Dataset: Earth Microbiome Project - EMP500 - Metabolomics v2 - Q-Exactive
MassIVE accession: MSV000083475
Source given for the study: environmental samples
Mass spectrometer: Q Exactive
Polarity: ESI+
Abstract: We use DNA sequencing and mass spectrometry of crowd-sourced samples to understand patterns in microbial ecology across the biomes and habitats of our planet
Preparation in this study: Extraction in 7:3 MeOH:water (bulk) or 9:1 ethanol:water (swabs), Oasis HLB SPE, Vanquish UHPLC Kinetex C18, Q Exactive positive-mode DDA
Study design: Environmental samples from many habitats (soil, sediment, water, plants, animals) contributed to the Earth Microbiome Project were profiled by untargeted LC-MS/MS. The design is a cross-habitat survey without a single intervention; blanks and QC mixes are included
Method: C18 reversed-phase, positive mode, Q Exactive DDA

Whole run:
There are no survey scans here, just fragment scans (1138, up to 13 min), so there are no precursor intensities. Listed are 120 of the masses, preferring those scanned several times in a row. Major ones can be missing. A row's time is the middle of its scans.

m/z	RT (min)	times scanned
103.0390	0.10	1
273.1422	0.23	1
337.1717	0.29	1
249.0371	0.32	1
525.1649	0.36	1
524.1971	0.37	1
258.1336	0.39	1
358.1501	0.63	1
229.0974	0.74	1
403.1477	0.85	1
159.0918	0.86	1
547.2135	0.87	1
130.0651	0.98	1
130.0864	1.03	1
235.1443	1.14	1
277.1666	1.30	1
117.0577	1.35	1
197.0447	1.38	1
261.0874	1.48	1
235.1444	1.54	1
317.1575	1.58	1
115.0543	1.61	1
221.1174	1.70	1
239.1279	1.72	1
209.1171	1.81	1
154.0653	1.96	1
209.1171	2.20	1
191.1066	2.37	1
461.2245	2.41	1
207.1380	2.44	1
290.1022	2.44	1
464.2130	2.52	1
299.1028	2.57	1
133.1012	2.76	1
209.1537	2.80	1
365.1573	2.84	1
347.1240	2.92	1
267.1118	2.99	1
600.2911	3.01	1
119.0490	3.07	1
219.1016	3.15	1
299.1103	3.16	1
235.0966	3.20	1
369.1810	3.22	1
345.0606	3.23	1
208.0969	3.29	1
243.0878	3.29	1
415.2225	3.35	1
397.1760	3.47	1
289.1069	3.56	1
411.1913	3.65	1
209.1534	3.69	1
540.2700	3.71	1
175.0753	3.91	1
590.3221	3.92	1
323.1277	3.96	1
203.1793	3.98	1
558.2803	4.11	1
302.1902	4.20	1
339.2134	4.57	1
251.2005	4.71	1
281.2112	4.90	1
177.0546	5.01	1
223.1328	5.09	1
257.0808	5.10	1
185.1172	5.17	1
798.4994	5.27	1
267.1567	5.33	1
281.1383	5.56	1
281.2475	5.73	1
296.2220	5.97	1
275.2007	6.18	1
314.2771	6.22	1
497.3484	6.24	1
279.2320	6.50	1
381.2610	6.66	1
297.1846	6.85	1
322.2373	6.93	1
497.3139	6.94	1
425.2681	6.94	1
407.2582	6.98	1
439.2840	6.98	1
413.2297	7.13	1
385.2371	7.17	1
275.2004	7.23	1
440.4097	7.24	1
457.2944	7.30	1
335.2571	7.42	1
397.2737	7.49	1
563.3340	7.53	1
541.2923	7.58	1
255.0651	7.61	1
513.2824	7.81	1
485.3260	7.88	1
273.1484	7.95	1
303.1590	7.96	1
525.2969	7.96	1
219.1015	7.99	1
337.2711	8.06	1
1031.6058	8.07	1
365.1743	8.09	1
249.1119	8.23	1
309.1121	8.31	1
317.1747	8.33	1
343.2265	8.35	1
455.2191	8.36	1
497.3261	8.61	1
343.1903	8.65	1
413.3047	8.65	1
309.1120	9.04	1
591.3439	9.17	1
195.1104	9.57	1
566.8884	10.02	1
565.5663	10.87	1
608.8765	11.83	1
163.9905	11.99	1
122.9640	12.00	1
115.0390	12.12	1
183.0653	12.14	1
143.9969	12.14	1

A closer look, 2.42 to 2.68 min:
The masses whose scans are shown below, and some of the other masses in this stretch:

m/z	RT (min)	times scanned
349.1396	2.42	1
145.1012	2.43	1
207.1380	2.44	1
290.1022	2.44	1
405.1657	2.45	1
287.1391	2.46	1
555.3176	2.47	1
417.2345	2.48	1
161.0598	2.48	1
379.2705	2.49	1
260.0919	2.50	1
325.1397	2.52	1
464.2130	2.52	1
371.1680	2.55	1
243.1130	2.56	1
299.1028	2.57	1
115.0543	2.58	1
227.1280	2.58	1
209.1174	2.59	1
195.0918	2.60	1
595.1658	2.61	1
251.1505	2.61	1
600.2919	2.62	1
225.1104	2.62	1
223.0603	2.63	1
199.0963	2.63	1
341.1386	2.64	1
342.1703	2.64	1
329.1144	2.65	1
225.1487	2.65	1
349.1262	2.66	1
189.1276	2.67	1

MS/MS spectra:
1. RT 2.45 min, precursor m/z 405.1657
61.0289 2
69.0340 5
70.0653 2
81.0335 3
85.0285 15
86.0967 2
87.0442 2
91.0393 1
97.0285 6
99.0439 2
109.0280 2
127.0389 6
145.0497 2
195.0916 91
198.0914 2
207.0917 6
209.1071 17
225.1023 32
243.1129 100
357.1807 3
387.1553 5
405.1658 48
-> Likely formula C20H24N2O7 ([M+H]+, ion C20H25N2O7+). Likely class: Harmala alkaloids.
Peak assignments:
  405.1658 = precursor
  387.1553 = C20H23N2O6+ (H2O lost)
  243.1129 = C14H15N2O2+
  225.1023 = C14H13N2O+
  209.1071 = C14H13N2+
  207.0917 = C14H11N2+
  195.0916 = C13H11N2+
  127.0389 = C6H7O3+
  97.0285 = C5H5O2+
  85.0285 = C4H5O2+
  69.0340 = C4H5O+
Chance of each structure for C20H24N2O7 [M+H]+:
  OCC1OC(OCCC(O)c2nccc3c2[nH]c2ccccc23)C(O)C(O)C1O (in silico), p=0.19
  not listed, p=0.81

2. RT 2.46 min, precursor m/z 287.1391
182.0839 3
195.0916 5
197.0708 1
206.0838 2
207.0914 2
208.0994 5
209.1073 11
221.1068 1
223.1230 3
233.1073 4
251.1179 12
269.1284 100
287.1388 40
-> Likely formula C16H18N2O3 ([M+H]+, ion C16H19N2O3+). Likely class: Harmala alkaloids.
Peak assignments:
  287.1388 = precursor
  269.1284 = C16H17N2O2+ (H2O lost)
  251.1179 = C16H15N2O+ (2 H2O lost)
  233.1073 = C16H13N2+ (3 H2O lost)
  209.1073 = C14H13N2+ (C2H6O3 lost)
  195.0916 = C13H11N2+ (C3H8O3 lost)
Chance of each structure for C16H18N2O3 [M+H]+:
  OCC(O)C(O)CCc1nccc2c1[nH]c1ccccc12 (in silico), p=0.11
  not listed, p=0.89

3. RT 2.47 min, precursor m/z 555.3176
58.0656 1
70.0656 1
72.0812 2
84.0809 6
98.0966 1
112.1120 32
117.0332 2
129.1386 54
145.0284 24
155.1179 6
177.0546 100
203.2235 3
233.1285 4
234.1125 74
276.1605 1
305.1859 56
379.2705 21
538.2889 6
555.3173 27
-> Likely formula C30H42N4O6 ([M+H]+, ion C30H43N4O6+).
Peak assignments:
  555.3173 = precursor
  379.2705 = C20H35N4O3+
  305.1859 = C17H25N2O3+
  234.1125 = C13H16NO3+
  233.1285 = C13H17N2O2+
  177.0546 = C10H9O3+
  155.1179 = C8H15N2O+
  145.0284 = C9H5O2+
  129.1386 = C7H17N2+
  112.1120 = C7H14N+
  84.0809 = C5H10N+
Chance of each structure for C30H42N4O6 [M+H]+:
  COc1cc(C=CC(=O)N(CCCN)CCCCN(CCCN)C(=O)C=Cc2ccc(O)c(OC)c2)ccc1O, p=0.18
  COc1cc(C=CC(=O)NCCCNCCCCNCCCNC(=O)C=Cc2ccc(O)c(OC)c2)ccc1O, p=0.07
  COc1cc(C=CC(=O)NCCCNCCCCN(CCCN)C(=O)C=Cc2ccc(O)c(OC)c2)ccc1O (in silico), p=0.04
  not listed, p=0.71

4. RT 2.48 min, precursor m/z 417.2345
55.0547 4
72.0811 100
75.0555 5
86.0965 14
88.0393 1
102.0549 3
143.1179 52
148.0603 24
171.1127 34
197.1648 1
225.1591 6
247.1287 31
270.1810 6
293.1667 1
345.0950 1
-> Likely formula C18H32N4O7 ([M+H]+, ion C18H33N4O7+).
Peak assignments:
  270.1810 = C13H24N3O3+
  247.1287 = C10H19N2O5+
  225.1591 = C12H21N2O2+
  171.1127 = C8H15N2O2+
  148.0603 = C5H10NO4+
  143.1179 = C7H15N2O+
  86.0965 = C5H12N+
  75.0555 = C2H7N2O+
  72.0811 = C4H10N+
Chance of each structure for C18H32N4O7 [M+H]+:
  CC(C)CC(NC(=O)CN)C(=O)NC(C(=O)NC(CCC(=O)O)C(=O)O)C(C)C (in silico), p=0.10
  CCC(C)C(NC(=O)CN)C(=O)NC(C(=O)NC(CCC(=O)O)C(=O)O)C(C)C (in silico), p=0.03
  not listed, p=0.87

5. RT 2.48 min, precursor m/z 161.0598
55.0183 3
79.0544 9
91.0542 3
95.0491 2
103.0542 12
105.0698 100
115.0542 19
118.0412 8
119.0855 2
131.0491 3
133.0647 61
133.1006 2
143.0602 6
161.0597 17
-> The ion is C10H9O2+.
Peak assignments:
  161.0597 = precursor
  133.0647 = C9H9O+ (CO lost)
  115.0542 = C9H7+ (CH2O2 lost)
  105.0698 = C8H9+ (C2O2 lost)
  103.0542 = C8H7+ (C2H2O2 lost)
  79.0544 = C6H7+ (C4H2O2 lost)

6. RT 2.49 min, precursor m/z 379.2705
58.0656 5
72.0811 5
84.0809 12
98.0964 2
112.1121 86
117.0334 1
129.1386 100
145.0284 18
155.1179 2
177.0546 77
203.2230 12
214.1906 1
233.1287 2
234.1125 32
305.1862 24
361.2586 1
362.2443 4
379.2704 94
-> The ion is C20H35N4O3+. Likely class: Phenols.
Peak assignments:
  379.2704 = precursor
  305.1862 = C17H25N2O3+ (C3H10N2 lost)
  234.1125 = C13H16NO3+
  203.2230 = C10H27N4+
  177.0546 = C10H9O3+
  145.0284 = C9H5O2+
  129.1386 = C7H17N2+
  112.1121 = C7H14N+
  84.0809 = C5H10N+
  72.0811 = C4H10N+
  58.0656 = C3H8N+

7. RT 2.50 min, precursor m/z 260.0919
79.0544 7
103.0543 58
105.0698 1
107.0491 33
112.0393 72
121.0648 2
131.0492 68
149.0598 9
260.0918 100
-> The ion is C14H14NO4+.
Peak assignments:
  260.0918 = precursor
  149.0598 = C9H9O2+
  131.0492 = C9H7O+
  112.0393 = C5H6NO2+
  107.0491 = C7H7O+
  103.0543 = C8H7+
  79.0544 = C6H7+

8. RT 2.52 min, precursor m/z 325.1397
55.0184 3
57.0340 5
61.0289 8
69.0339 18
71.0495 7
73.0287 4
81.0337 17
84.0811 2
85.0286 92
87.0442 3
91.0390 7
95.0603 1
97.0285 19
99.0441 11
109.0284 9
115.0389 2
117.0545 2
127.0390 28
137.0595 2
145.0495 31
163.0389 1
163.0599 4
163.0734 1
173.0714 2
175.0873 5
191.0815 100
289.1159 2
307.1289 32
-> [M+H]+ of C15H20N2O6, probably Quinoxalinedione + 2Methyl +, Cc1cc2[nH]c(=O)c(=O)n(CC(O)C(O)C(O)CO)c2cc1C. Likely class: Diazanaphthalenes.
Peak assignments:
  307.1289 = C15H19N2O5+ (H2O lost)
  191.0815 = C10H11N2O2+ from *n1c(=O)c(=O)[nH]c2cc(C)c(C)cc21
  175.0873 = C10H11N2O+
  145.0495 = C6H9O4+
  127.0390 = C6H7O3+
  109.0284 = C6H5O2+
  99.0441 = C5H7O2+
  97.0285 = C5H5O2+
  91.0390 = C3H7O3+
  85.0286 = C4H5O2+
  81.0337 = C5H5O+
  73.0287 = C3H5O2+
  71.0495 = C4H7O+
  69.0339 = C4H5O+
  61.0289 = C2H5O2+
  57.0340 = C3H5O+
Chance of each structure for C15H20N2O6 [M+H]+:
  Quinoxalinedione + 2Methyl +, Cc1cc2[nH]c(=O)c(=O)n(CC(O)C(O)C(O)CO)c2cc1C, p=0.74
  not listed, p=0.26

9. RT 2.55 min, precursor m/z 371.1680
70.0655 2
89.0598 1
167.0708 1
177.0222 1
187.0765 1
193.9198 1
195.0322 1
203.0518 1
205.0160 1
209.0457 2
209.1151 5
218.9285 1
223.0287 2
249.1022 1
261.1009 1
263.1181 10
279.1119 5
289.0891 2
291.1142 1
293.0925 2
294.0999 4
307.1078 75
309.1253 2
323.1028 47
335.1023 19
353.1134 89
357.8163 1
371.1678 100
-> Tentative composition C17H24N4NaO4+. This ion alone may not settle the call.

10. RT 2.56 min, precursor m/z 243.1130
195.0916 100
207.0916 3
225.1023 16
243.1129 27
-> [M+H]+ of C14H14N2O2; best candidate, uncertain: Fusarindole C, OCCC(O)c1nccc2c1[nH]c1ccccc12.
Peak assignments:
  243.1129 = precursor
  225.1023 = C14H13N2O+ (H2O lost)
  195.0916 = C13H11N2+ (CH4O2 lost)
Chance of each structure for C14H14N2O2 [M+H]+:
  Fusarindole C, OCCC(O)c1nccc2c1[nH]c1ccccc12, p=0.67
  not listed, p=0.33

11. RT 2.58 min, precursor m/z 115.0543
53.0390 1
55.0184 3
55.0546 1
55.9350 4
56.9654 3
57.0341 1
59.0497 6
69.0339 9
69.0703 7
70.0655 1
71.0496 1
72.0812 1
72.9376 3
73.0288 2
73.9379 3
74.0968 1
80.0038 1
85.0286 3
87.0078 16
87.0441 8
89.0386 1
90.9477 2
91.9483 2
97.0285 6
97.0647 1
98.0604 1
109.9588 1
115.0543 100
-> Reads as inorganic or metal-containing ion. This scan alone may not settle the call.

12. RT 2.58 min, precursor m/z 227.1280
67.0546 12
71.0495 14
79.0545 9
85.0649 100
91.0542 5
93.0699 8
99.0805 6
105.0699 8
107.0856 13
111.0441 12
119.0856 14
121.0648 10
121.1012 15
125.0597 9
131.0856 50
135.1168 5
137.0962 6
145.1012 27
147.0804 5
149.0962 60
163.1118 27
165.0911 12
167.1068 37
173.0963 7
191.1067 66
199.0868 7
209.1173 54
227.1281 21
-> C12H18O4, [M+H]+: 12-hydroxyjasmonic acid or an isomer (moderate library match). O=C(O)CC1CCC(=O)C1CC=CCCO.
Peak assignments:
  227.1281 = precursor
  209.1173 = C12H17O3+ (H2O lost)
  191.1067 = C12H15O2+ (2 H2O lost)
  173.0963 = C12H13O+ (3 H2O lost)
  167.1068 = C10H15O2+ (C2H4O2 lost)
  165.0911 = C10H13O2+ (C2H6O2 lost)
  163.1118 = C11H15O+ (CH2O2 + H2O lost)
  149.0962 = C10H13O+ (C2H6O3 lost)
  147.0804 = C10H11O+
  145.1012 = C11H13+
  137.0962 = C9H13O+ (C3H6O3 lost)
  131.0856 = C10H11+
  125.0597 = C7H9O2+
  119.0856 = C9H11+
  111.0441 = C6H7O2+
  105.0699 = C8H9+
  93.0699 = C7H9+
  85.0649 = C5H9O+
  79.0545 = C6H7+
  71.0495 = C4H7O+
  67.0546 = C5H7+

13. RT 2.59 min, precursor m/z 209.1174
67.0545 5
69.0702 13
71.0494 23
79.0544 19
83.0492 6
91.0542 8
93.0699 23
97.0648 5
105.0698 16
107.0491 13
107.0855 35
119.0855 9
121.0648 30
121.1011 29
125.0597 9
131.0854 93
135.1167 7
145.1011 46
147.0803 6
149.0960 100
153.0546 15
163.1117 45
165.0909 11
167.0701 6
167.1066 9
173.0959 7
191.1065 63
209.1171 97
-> Elutes with scan 12, and the two masses fit one molecule, C12H18O4, as [M+H]+ there and [M+H-H2O]+ here. The ion is then C12H17O3+.
Peak assignments:
  209.1171 = precursor
  191.1065 = C12H15O2+ (H2O lost)
  173.0959 = C12H13O+ (2 H2O lost)
  167.1066 = C10H15O2+ (C2H2O lost)
  167.0701 = C9H11O3+ (C3H6 lost)
  165.0909 = C10H13O2+ (C2H4O lost)
  163.1117 = C11H15O+ (CH2O2 lost)
  153.0546 = C8H9O3+ (C4H8 lost)
  149.0960 = C10H13O+ (C2H4O2 lost)
  147.0803 = C10H11O+ (C2H6O2 lost)
  145.1011 = C11H13+ (CH2O2 + H2O lost)
  135.1167 = C10H15+ (C2H2O3 lost)
  131.0854 = C10H11+ (C2H6O3 lost)
  125.0597 = C7H9O2+ (C5H8O lost)
  121.1011 = C9H13+ (C3H4O3 lost)
  121.0648 = C8H9O+ (C4H8O2 lost)
  119.0855 = C9H11+ (C3H6O3 lost)
  107.0855 = C8H11+
  107.0491 = C7H7O+
  105.0698 = C8H9+
  97.0648 = C6H9O+
  93.0699 = C7H9+
  91.0542 = C7H7+
  83.0492 = C5H7O+
  79.0544 = C6H7+
  71.0494 = C4H7O+
  69.0702 = C5H9+
  67.0545 = C5H7+

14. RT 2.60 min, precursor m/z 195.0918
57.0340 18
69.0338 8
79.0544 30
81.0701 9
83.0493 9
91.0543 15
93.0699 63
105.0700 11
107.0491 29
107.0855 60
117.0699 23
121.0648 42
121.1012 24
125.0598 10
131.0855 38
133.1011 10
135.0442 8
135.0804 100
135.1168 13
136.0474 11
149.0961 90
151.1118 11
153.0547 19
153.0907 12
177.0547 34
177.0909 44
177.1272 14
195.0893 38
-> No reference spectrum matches. No confident formula. Small ions: 135.1168 C10H15+, 133.1011 C10H13+, 131.0855 C10H11+, 121.1012 C9H13+, 117.0699 C9H9+, 107.0855 C8H11+, 105.0700 C8H9+, 93.0699 C7H9+, 91.0543 C7H7+, 81.0701 C6H9+, 79.0544 C6H7+, 57.0340 C3H5O+.

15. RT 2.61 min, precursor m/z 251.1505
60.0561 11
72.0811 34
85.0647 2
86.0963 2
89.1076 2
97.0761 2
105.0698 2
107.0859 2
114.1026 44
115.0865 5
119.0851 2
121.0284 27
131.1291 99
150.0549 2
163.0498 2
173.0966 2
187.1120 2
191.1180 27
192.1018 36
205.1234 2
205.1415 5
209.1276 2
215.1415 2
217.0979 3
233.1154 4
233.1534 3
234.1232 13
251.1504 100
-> Likely formula C12H18N4O2 ([M+H]+, ion C12H19N4O2+).
Peak assignments:
  251.1504 = precursor
  234.1232 = C12H16N3O2+ (NH3 lost)
  192.1018 = C11H14NO2+ (CH5N3 lost)
  191.1180 = C11H15N2O+ (CH4N2O lost)
  131.1291 = C5H15N4+
  121.0284 = C7H5O2+
  115.0865 = C5H11N2O+
  114.1026 = C5H12N3+
  72.0811 = C4H10N+
Chance of each structure for C12H18N4O2 [M+H]+:
  N-[4-(diaminomethylideneamino)butyl]-2-hydroxybenzamide, N=C(N)NCCCCNC(=O)c1ccccc1O (in silico), p=0.18
  not listed, p=0.82

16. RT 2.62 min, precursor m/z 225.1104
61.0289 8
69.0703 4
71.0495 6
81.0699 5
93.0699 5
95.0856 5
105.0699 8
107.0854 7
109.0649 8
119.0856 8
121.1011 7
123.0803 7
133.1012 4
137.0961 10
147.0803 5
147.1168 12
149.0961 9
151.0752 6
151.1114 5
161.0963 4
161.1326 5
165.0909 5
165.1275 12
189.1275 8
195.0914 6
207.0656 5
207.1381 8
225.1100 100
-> Tentative composition C10H18NaO4+. The call may need more than this one scan.
Peak assignments:
  225.1100 = precursor
  165.0909 = C10H13O2+
  151.1114 = C10H15O+
  151.0752 = C9H11O2+
  149.0961 = C10H13O+
  147.0803 = C10H11O+
  137.0961 = C9H13O+
  133.1012 = C10H13+
  123.0803 = C8H11O+
  121.1011 = C9H13+
  119.0856 = C9H11+
  109.0649 = C7H9O+
  107.0854 = C8H11+
  105.0699 = C8H9+
  95.0856 = C7H11+
  93.0699 = C7H9+
  81.0699 = C6H9+
  71.0495 = C4H7O+
  69.0703 = C5H9+
  61.0289 = C2H5O2+

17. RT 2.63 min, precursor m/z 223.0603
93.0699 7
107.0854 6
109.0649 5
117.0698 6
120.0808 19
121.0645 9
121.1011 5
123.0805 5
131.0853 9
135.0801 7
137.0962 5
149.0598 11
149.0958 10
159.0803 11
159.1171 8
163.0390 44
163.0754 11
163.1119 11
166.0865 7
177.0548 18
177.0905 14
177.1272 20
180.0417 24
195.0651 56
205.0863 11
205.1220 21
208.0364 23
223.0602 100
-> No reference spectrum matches. Tentative formulas, best first: C11H11O5+ 0.87. Top candidate: [M+H]+ of C11H10O5. If C11H11O5+: assigned product ions: 195.0651 C10H11O4+, 177.0548 C10H9O3+, 163.0390 C9H7O3+, 149.0598 C9H9O2+, 135.0801 C9H11O+, 123.0805 C8H11O+, 121.0645 C8H9O+, 117.0698 C9H9+, 109.0649 C7H9O+, 107.0854 C8H11+, 93.0699 C7H9+. Precursor loses CO to 195.0651, CH2O2 to 177.0548, C2H4O2 to 163.0390, C2H2O3 to 149.0598.

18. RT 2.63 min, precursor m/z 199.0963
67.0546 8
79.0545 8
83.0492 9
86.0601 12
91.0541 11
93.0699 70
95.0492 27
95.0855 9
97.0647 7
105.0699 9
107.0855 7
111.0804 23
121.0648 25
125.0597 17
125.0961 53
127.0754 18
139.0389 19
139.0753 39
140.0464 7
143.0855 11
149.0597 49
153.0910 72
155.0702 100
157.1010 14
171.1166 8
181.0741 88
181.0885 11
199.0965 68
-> Likely formula C10H14O4 ([M+H]+, ion C10H15O4+).
Peak assignments:
  199.0965 = precursor
  155.0702 = C8H11O3+ (C2H4O lost)
  153.0910 = C9H13O2+ (CH2O2 lost)
  149.0597 = C9H9O2+
  139.0753 = C8H11O2+ (C2H4O2 lost)
  139.0389 = C7H7O3+ (C3H8O lost)
  127.0754 = C7H11O2+ (C3H4O2 lost)
  125.0961 = C8H13O+ (C2H2O3 lost)
  125.0597 = C7H9O2+ (C3H6O2 lost)
  121.0648 = C8H9O+ (C2H6O3 lost)
  111.0804 = C7H11O+ (C3H4O3 lost)
  107.0855 = C8H11+ (C2H4O4 lost)
  105.0699 = C8H9+ (C2H6O4 lost)
  97.0647 = C6H9O+
  95.0855 = C7H11+
  95.0492 = C6H7O+
  93.0699 = C7H9+
  91.0541 = C7H7+
  83.0492 = C5H7O+
  79.0545 = C6H7+
  67.0546 = C5H7+

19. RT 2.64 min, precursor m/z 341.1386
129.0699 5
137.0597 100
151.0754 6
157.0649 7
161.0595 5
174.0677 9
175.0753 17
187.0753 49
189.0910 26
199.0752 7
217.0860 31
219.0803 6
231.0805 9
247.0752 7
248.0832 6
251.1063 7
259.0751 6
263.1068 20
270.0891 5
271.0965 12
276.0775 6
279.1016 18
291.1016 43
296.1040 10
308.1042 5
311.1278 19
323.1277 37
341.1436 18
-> The ion is C20H21O5+.
Peak assignments:
  323.1277 = C20H19O4+ (H2O lost)
  311.1278 = C19H19O4+ (CH2O lost)
  291.1016 = C19H15O3+
  279.1016 = C18H15O3+ (C2H6O2 lost)
  271.0965 = C16H15O4+ (C4H6O lost)
  263.1068 = C18H15O2+ (C2H6O3 lost)
  259.0751 = C18H11O2+
  251.1063 = C17H15O2+ (C3H6O3 lost)
  247.0752 = C17H11O2+
  231.0805 = C17H11O+
  219.0803 = C16H11O+
  217.0860 = C13H13O3+
  199.0752 = C13H11O2+
  189.0910 = C12H13O2+
  187.0753 = C12H11O2+
  175.0753 = C11H11O2+
  161.0595 = C10H9O2+
  157.0649 = C11H9O+
  151.0754 = C9H11O2+
  137.0597 = C8H9O2+
  129.0699 = C10H9+

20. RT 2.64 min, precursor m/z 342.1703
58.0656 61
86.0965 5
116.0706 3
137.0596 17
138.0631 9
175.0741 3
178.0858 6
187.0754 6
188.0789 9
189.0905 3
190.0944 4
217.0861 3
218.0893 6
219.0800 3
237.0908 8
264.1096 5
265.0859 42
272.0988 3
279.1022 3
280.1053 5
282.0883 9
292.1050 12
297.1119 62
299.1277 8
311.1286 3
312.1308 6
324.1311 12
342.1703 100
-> The ion is C20H24NO4+. Likely class: Aporphines.
Peak assignments:
  342.1703 = precursor
  311.1286 = C19H19O4+ (CH5N lost)
  299.1277 = C18H19O4+ (C2H5N lost)
  297.1119 = C18H17O4+ (C2H7N lost)
  282.0883 = C17H14O4+•
  279.1022 = C18H15O3+
  265.0859 = C17H13O3+
  237.0908 = C16H13O2+
  217.0861 = C13H13O3+
  189.0905 = C12H13O2+
  187.0754 = C12H11O2+
  178.0858 = C10H12NO2+
  137.0596 = C8H9O2+
  116.0706 = C5H10NO2+
  86.0965 = C5H12N+
  58.0656 = C3H8N+

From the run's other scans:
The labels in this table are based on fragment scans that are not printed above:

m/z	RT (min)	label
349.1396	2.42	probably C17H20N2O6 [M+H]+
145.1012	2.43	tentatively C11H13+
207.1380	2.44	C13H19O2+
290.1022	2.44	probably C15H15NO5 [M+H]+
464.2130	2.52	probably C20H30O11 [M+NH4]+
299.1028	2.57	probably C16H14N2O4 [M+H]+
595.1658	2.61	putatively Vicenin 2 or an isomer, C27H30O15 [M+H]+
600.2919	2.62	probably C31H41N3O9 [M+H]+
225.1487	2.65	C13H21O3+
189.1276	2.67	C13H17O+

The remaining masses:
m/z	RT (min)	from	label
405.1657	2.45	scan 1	probably C20H24N2O7 [M+H]+
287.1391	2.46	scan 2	probably C16H18N2O3 [M+H]+
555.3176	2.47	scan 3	probably C30H42N4O6 [M+H]+
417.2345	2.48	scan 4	probably C18H32N4O7 [M+H]+
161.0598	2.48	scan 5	C10H9O2+
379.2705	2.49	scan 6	C20H35N4O3+
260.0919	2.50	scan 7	C14H14NO4+
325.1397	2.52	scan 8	likely Quinoxalinedione + 2Methyl +, C15H20N2O6 [M+H]+
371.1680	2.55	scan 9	tentatively C17H24N4NaO4+
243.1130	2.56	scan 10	tentatively Fusarindole C, C14H14N2O2 [M+H]+
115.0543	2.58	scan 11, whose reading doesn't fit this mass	unlabelled
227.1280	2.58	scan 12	tentatively 12-hydroxyjasmonic acid or an isomer, C12H18O4 [M+H]+
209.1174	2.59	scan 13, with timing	probably [M+H-H2O]+ of the molecule that gives 227.1280 (tentatively 12-hydroxyjasmonic acid or an isomer)
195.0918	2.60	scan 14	unlabelled
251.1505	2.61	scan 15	probably C12H18N4O2 [M+H]+
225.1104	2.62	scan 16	tentatively C10H18NaO4+
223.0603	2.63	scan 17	unlabelled
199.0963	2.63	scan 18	probably C10H14O4 [M+H]+
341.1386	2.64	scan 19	C20H21O5+
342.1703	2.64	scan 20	C20H24NO4+
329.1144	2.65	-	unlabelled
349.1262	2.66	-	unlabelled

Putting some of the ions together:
- At 2.58 min, 2 masses probably come from one molecule, tentatively 12-hydroxyjasmonic acid or an isomer (C12H18O4): 227.1280 [M+H]+ and 209.1174 [M+H-H2O]+.